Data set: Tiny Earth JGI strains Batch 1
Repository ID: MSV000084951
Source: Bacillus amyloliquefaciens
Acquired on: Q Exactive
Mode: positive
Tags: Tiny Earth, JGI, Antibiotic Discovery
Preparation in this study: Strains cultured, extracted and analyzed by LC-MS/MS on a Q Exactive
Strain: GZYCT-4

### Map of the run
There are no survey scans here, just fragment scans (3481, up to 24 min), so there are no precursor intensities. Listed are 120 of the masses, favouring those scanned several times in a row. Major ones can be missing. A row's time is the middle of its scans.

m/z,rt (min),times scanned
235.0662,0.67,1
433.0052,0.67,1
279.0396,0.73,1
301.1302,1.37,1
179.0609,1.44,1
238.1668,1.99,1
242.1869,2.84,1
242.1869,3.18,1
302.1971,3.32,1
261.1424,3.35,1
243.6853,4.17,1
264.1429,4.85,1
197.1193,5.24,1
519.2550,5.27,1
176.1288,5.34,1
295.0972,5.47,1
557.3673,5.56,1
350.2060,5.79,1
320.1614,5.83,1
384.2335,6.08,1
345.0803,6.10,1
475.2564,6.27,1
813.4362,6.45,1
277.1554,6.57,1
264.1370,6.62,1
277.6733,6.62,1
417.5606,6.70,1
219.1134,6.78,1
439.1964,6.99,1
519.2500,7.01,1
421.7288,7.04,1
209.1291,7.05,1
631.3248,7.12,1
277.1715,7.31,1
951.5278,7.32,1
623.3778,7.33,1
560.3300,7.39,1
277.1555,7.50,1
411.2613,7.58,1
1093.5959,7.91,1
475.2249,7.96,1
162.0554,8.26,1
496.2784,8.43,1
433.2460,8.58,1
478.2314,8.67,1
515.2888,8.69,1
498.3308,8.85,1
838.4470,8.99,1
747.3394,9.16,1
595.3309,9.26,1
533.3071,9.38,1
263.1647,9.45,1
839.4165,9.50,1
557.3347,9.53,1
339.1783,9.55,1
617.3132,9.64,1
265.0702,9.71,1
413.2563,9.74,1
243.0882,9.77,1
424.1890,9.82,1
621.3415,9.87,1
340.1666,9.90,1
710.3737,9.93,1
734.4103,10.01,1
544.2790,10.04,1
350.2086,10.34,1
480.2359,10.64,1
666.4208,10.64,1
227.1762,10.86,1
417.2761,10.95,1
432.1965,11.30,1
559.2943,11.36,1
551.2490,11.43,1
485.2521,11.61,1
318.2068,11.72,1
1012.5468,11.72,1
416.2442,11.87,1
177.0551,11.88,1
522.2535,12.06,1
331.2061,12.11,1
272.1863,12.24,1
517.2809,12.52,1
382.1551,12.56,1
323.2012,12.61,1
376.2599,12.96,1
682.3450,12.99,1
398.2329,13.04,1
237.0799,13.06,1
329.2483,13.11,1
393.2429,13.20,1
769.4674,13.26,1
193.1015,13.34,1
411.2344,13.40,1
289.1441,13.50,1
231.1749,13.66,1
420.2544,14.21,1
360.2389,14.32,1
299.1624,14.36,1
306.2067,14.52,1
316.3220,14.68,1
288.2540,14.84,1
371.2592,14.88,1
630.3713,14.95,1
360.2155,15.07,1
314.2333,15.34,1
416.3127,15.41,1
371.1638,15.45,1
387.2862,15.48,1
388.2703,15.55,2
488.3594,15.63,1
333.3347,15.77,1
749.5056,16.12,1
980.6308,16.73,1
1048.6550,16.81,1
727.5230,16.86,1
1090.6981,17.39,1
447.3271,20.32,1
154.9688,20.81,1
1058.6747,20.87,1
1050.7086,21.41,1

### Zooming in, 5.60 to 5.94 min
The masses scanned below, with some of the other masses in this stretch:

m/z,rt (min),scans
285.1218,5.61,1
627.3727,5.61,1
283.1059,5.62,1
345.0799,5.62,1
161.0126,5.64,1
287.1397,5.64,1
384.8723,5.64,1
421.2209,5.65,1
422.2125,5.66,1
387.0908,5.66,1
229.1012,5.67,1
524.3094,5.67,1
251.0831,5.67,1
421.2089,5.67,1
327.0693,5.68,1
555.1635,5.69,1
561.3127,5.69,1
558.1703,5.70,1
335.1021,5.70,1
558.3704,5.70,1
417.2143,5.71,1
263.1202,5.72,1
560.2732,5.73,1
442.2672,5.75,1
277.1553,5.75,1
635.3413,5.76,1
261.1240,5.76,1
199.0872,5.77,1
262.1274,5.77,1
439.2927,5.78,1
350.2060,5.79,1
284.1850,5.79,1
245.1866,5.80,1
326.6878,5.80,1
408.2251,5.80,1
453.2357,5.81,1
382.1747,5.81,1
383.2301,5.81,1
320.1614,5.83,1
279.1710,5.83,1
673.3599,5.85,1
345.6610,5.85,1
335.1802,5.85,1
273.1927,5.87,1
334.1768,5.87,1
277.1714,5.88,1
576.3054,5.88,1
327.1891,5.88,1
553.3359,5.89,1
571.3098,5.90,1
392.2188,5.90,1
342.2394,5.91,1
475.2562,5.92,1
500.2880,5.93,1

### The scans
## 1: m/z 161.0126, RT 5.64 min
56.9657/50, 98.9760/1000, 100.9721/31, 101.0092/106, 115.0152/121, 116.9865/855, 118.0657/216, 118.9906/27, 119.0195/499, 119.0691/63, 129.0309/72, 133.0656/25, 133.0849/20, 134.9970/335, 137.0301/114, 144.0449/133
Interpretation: Likely magnesium adduct ion: MgC4H9O3S+. Estimated probability 0.77.

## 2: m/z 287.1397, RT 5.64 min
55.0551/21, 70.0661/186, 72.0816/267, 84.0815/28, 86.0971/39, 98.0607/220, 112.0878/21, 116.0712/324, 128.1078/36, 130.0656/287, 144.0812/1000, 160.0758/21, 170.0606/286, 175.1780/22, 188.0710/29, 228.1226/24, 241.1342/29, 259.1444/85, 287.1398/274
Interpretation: Composition C16H19N2O3+; not identified further. Estimated probability 0.99. Likely class: Carboxylic acids and derivatives.

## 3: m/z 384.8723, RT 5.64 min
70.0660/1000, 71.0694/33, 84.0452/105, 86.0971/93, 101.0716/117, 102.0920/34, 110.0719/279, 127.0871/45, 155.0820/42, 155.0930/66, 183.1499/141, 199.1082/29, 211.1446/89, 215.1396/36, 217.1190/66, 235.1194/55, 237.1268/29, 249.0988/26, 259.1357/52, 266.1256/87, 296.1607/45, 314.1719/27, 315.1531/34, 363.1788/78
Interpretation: Fragments with one fitting formula: 155.0930 C6H11N4O+, 110.0719 C5H8N3+, 101.0716 C4H9N2O+, 86.0971 C5H12N+, 84.0452 C4H6NO+. Possible markers: 110.0719 (histidine immonium).

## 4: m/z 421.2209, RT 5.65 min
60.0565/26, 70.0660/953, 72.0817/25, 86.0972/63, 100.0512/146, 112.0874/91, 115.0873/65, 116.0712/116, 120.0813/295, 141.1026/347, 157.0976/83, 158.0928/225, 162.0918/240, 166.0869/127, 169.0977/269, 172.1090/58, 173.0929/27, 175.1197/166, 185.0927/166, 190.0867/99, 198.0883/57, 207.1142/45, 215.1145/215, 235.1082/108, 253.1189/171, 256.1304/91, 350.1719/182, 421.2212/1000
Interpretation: Fragments with one fitting formula: 169.0977 C8H13N2O2+, 158.0928 C6H12N3O2+, 141.1026 C7H13N2O+, 120.0813 C8H10N+, 100.0512 C3H6N3O+. Possible markers: 120.0813 (phenylalanine immonium).

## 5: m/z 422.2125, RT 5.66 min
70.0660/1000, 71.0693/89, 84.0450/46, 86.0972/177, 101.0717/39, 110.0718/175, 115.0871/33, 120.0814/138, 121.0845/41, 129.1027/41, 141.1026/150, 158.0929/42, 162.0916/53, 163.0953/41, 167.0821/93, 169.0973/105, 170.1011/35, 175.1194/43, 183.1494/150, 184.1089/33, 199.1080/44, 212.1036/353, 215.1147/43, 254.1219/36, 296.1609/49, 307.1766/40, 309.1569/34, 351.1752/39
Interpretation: C20H29N4O6+; most likely C20H28N4O6 as [M+H]+. No structure assigned. The selected precursor is its M+1 isotope peak. Estimated probability 0.84.

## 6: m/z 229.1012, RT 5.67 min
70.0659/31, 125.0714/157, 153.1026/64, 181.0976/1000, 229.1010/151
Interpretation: Composition C10H17N2O2S+; not identified further. Estimated probability 1.00.

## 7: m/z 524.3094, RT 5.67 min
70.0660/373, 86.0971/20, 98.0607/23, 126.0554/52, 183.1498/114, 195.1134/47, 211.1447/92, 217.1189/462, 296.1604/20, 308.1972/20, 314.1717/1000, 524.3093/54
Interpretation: C25H42N5O7+; most likely C25H41N5O7 as [M+H]+. No structure assigned. Estimated probability 0.99. Likely class: Polypeptides.
Structure candidates for C25H41N5O7 [M+H]+, most likely first: CCC(C)C(NC(=O)C1CCCN1)C(=O)N1CCCC1C(=O)N1CCCC1C(=O)NC(C(=O)O)C(C)O (in silico) (16%) | CC(C)CC(NC(=O)C1CCCN1)C(=O)N1CCCC1C(=O)N1CCCC1C(=O)NC(C(=O)O)C(C)O (in silico) (8%) | other (76%)

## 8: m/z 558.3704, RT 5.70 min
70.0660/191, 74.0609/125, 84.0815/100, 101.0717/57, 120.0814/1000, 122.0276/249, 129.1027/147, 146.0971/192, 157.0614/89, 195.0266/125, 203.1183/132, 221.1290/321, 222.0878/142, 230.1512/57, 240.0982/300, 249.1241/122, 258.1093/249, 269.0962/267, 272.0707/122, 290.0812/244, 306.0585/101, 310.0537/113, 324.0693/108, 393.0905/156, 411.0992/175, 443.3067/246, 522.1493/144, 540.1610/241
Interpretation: Fragments with one fitting formula: 157.0614 C6H9N2O3+, 146.0971 C10H12N+, 129.1027 C6H13N2O+, 120.0814 C8H10N+, 84.0815 C5H10N+. Possible markers: 120.0814 (phenylalanine immonium).

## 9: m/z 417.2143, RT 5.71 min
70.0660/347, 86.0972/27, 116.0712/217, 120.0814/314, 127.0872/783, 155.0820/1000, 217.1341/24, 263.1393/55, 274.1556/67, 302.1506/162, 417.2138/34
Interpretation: C21H29N4O5+; most likely C21H28N4O5 as [M+H]+. No structure assigned. Estimated probability 1.00. Likely class: Polypeptides.
Structure candidates for C21H28N4O5 [M+H]+, most likely first: NCC(=O)N1CCCC1C(=O)NC(Cc1ccccc1)C(=O)N1CCCC1C(=O)O (in silico) (21%) | other (79%)

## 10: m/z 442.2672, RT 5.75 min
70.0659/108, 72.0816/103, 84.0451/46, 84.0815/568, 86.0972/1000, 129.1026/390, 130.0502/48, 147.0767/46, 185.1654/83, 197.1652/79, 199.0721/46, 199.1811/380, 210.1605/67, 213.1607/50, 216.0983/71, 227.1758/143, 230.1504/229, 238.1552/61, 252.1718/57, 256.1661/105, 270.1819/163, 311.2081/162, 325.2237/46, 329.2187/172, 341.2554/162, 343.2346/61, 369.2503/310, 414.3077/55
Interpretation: Tentative composition C20H36N5O6+. Estimated probability 0.63.

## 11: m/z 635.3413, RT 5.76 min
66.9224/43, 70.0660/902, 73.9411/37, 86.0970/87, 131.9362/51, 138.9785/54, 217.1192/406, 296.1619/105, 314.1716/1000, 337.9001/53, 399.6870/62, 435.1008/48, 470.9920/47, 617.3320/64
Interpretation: C30H47N6O9+; most likely C30H46N6O9 as [M+H]+. No structure assigned. Estimated probability 0.76.
Structure candidates for C30H46N6O9 [M+H]+, most likely first: CC(C)CC(NC(=O)C1CCCN1C(=O)C1CCC(=O)N1)C(=O)N1CCCC1C(=O)N1CCCC1C(=O)NC(C(=O)O)C(C)O (in silico) (12%) | other (88%)

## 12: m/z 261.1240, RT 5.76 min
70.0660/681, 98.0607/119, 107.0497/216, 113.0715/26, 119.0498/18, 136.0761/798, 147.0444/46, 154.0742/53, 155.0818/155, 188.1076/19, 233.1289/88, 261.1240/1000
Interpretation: Putatively cyclo(tyrosyl-prolyl) (C14H16N2O3, [M+H]+): O=C1C(Cc2ccc(O)cc2)N=C(O)C2CCCN12. Compound class: Organic acids and derivatives > Carboxylic acids and derivatives.

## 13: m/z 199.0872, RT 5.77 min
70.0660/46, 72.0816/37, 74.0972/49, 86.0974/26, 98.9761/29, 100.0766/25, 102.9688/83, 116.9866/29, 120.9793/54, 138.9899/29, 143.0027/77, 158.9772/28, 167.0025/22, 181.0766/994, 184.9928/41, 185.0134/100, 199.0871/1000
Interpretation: C12H11N2O+; most likely C12H10N2O as [M+H]+. No structure assigned. This scan alone may not settle the call. Estimated probability 0.90.

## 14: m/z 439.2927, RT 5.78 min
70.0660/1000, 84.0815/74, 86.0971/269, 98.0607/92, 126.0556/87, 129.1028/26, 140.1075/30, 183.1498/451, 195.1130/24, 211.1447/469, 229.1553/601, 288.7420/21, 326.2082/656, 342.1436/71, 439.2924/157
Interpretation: C22H39N4O5+; most likely C22H38N4O5 as [M+H]+. No structure assigned. Estimated probability 1.00. Likely class: Polypeptides.
Structure candidates for C22H38N4O5 [M+H]+, most likely first: CC(C)CC(N)C(=O)N1CCCC1C(=O)N1CCCC1C(=O)NC(CC(C)C)C(=O)O (4%) | CCC(C)C(NC(=O)C1CCCN1C(=O)C1CCCN1C(=O)C(N)CC(C)C)C(=O)O (in silico) (4%) | CCC(C)C(N)C(=O)N1CCCC1C(=O)N1CCCC1C(=O)NC(C(=O)O)C(C)CC (in silico) (3%) | CCC(C)C(N)C(=O)N1CCCC1C(=O)N1CCCC1C(=O)NC(CC(C)C)C(=O)O (in silico) (3%) | other (86%)

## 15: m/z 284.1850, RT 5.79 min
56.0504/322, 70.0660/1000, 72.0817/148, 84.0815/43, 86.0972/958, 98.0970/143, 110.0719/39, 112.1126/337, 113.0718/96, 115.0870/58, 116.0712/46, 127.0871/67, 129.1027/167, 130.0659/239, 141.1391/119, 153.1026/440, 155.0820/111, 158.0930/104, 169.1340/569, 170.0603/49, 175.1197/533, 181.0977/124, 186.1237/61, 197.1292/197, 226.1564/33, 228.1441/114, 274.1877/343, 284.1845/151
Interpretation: Fragments with one fitting formula: 141.1391 C8H17N2+, 112.1126 C7H14N+, 98.0970 C6H12N+, 86.0972 C5H12N+. Possible markers: 86.0972 (leucine or isoleucine immonium).

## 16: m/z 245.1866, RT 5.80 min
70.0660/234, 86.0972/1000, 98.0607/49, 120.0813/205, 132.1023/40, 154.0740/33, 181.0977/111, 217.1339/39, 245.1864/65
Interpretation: [M+H]+ of C12H24N2O3; a weak lead is Leucylleucine, CC(C)CC(N)C(=O)NC(CC(C)C)C(=O)O or something close to it. Estimated probability 0.50. Likely class: Carboxylic acids and derivatives.

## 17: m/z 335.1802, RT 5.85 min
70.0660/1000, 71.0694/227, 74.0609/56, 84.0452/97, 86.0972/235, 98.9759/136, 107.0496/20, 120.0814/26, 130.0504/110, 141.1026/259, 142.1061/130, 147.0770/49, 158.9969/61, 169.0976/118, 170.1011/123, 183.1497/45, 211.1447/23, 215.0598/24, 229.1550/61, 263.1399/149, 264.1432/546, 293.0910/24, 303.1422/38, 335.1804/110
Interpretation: [M+H]+ of C17H23N3O4; a weak lead is Ala-Pro-Phe, CC(N)C(=O)N1CCCC1C(=O)NC(Cc1ccccc1)C(=O)O or something close to it. Estimated probability 0.69. Likely class: Polypeptides. The selected precursor is its M+1 isotope peak.

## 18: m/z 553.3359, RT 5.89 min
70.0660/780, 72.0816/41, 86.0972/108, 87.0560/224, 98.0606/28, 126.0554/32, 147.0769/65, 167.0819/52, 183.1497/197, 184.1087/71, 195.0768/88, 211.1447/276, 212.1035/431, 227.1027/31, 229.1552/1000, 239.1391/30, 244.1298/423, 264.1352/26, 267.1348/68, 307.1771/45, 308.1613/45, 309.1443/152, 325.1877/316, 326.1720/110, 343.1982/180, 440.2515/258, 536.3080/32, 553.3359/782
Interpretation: C26H45N6O7+; most likely C26H44N6O7 as [M+H]+. No structure assigned. Estimated probability 0.98.

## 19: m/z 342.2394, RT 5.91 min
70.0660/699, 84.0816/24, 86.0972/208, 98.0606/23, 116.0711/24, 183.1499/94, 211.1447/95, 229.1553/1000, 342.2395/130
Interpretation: diprotin A, C17H31N3O4, [M+H]+, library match (level 2). SMILES CCC(C)C(N)C(=O)N1CCCC1C(=O)NC(C(=O)O)C(C)CC A positional isomer or stereoisomer could give the same spectrum. (Carboxylic acids and derivatives)

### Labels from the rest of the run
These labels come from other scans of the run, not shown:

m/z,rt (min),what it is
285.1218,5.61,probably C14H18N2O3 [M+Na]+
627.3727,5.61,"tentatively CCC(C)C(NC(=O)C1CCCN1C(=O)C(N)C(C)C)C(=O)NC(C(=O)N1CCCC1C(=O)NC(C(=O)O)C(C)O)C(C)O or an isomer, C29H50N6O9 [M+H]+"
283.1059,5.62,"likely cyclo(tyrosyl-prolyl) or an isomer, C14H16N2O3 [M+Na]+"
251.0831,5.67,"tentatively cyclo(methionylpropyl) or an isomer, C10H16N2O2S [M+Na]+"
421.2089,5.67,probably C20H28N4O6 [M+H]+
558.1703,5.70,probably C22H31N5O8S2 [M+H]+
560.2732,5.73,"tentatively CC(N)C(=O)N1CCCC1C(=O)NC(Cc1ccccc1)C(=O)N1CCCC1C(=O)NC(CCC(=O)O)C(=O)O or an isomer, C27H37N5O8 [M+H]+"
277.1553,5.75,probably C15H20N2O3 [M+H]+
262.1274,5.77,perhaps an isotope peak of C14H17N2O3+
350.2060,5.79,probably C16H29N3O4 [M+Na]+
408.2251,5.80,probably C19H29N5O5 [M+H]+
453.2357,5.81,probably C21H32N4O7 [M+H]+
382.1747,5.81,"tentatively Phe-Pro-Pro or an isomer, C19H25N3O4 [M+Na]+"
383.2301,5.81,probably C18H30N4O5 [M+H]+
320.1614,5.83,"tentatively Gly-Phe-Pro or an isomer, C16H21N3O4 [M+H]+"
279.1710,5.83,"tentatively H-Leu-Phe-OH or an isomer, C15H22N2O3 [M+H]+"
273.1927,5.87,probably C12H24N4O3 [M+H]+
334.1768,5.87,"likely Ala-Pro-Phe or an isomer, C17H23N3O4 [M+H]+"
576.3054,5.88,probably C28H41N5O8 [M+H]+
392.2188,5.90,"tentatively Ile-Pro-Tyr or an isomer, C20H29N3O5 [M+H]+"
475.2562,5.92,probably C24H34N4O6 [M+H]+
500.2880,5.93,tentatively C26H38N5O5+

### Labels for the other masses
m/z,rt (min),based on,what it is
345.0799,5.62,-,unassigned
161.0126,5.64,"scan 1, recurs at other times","probably a magnesium adduct ion (perhaps background, or a peak's tail)"
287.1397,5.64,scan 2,C16H19N2O3+
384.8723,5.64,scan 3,unassigned
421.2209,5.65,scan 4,unassigned
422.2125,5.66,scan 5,perhaps an isotope peak of C20H29N4O6+
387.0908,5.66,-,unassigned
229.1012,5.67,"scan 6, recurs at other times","C10H17N2O2S+ (perhaps background, or a peak's tail)"
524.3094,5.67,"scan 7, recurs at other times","probably C25H41N5O7 [M+H]+ (perhaps background, or a peak's tail)"
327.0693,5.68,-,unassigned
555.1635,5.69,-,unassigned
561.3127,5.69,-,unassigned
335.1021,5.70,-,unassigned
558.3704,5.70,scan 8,unassigned
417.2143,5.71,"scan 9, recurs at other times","probably C21H28N4O5 [M+H]+ (perhaps background, or a peak's tail)"
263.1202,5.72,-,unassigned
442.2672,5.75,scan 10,tentatively C20H36N5O6+
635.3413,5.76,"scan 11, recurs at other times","probably C30H46N6O9 [M+H]+ (perhaps background, or a peak's tail)"
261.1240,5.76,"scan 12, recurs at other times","putatively cyclo(tyrosyl-prolyl), C14H16N2O3 [M+H]+ (perhaps background, or a peak's tail)"
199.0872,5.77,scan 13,probably C12H10N2O [M+H]+
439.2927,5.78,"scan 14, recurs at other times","probably C22H38N4O5 [M+H]+ (perhaps background, or a peak's tail)"
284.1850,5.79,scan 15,unassigned
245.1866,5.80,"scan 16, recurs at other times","tentatively Leucylleucine or an isomer, C12H24N2O3 [M+H]+ (perhaps background, or a peak's tail)"
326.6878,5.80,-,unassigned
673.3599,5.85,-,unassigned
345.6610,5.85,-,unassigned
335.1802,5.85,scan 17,perhaps an isotope peak of C17H24N3O4+
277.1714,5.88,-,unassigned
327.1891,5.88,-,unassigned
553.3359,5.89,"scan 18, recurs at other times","probably C26H44N6O7 [M+H]+ (perhaps background, or a peak's tail)"
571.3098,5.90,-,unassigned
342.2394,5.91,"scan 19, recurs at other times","putatively diprotin A or an isomer, C17H31N3O4 [M+H]+ (perhaps background, or a peak's tail)"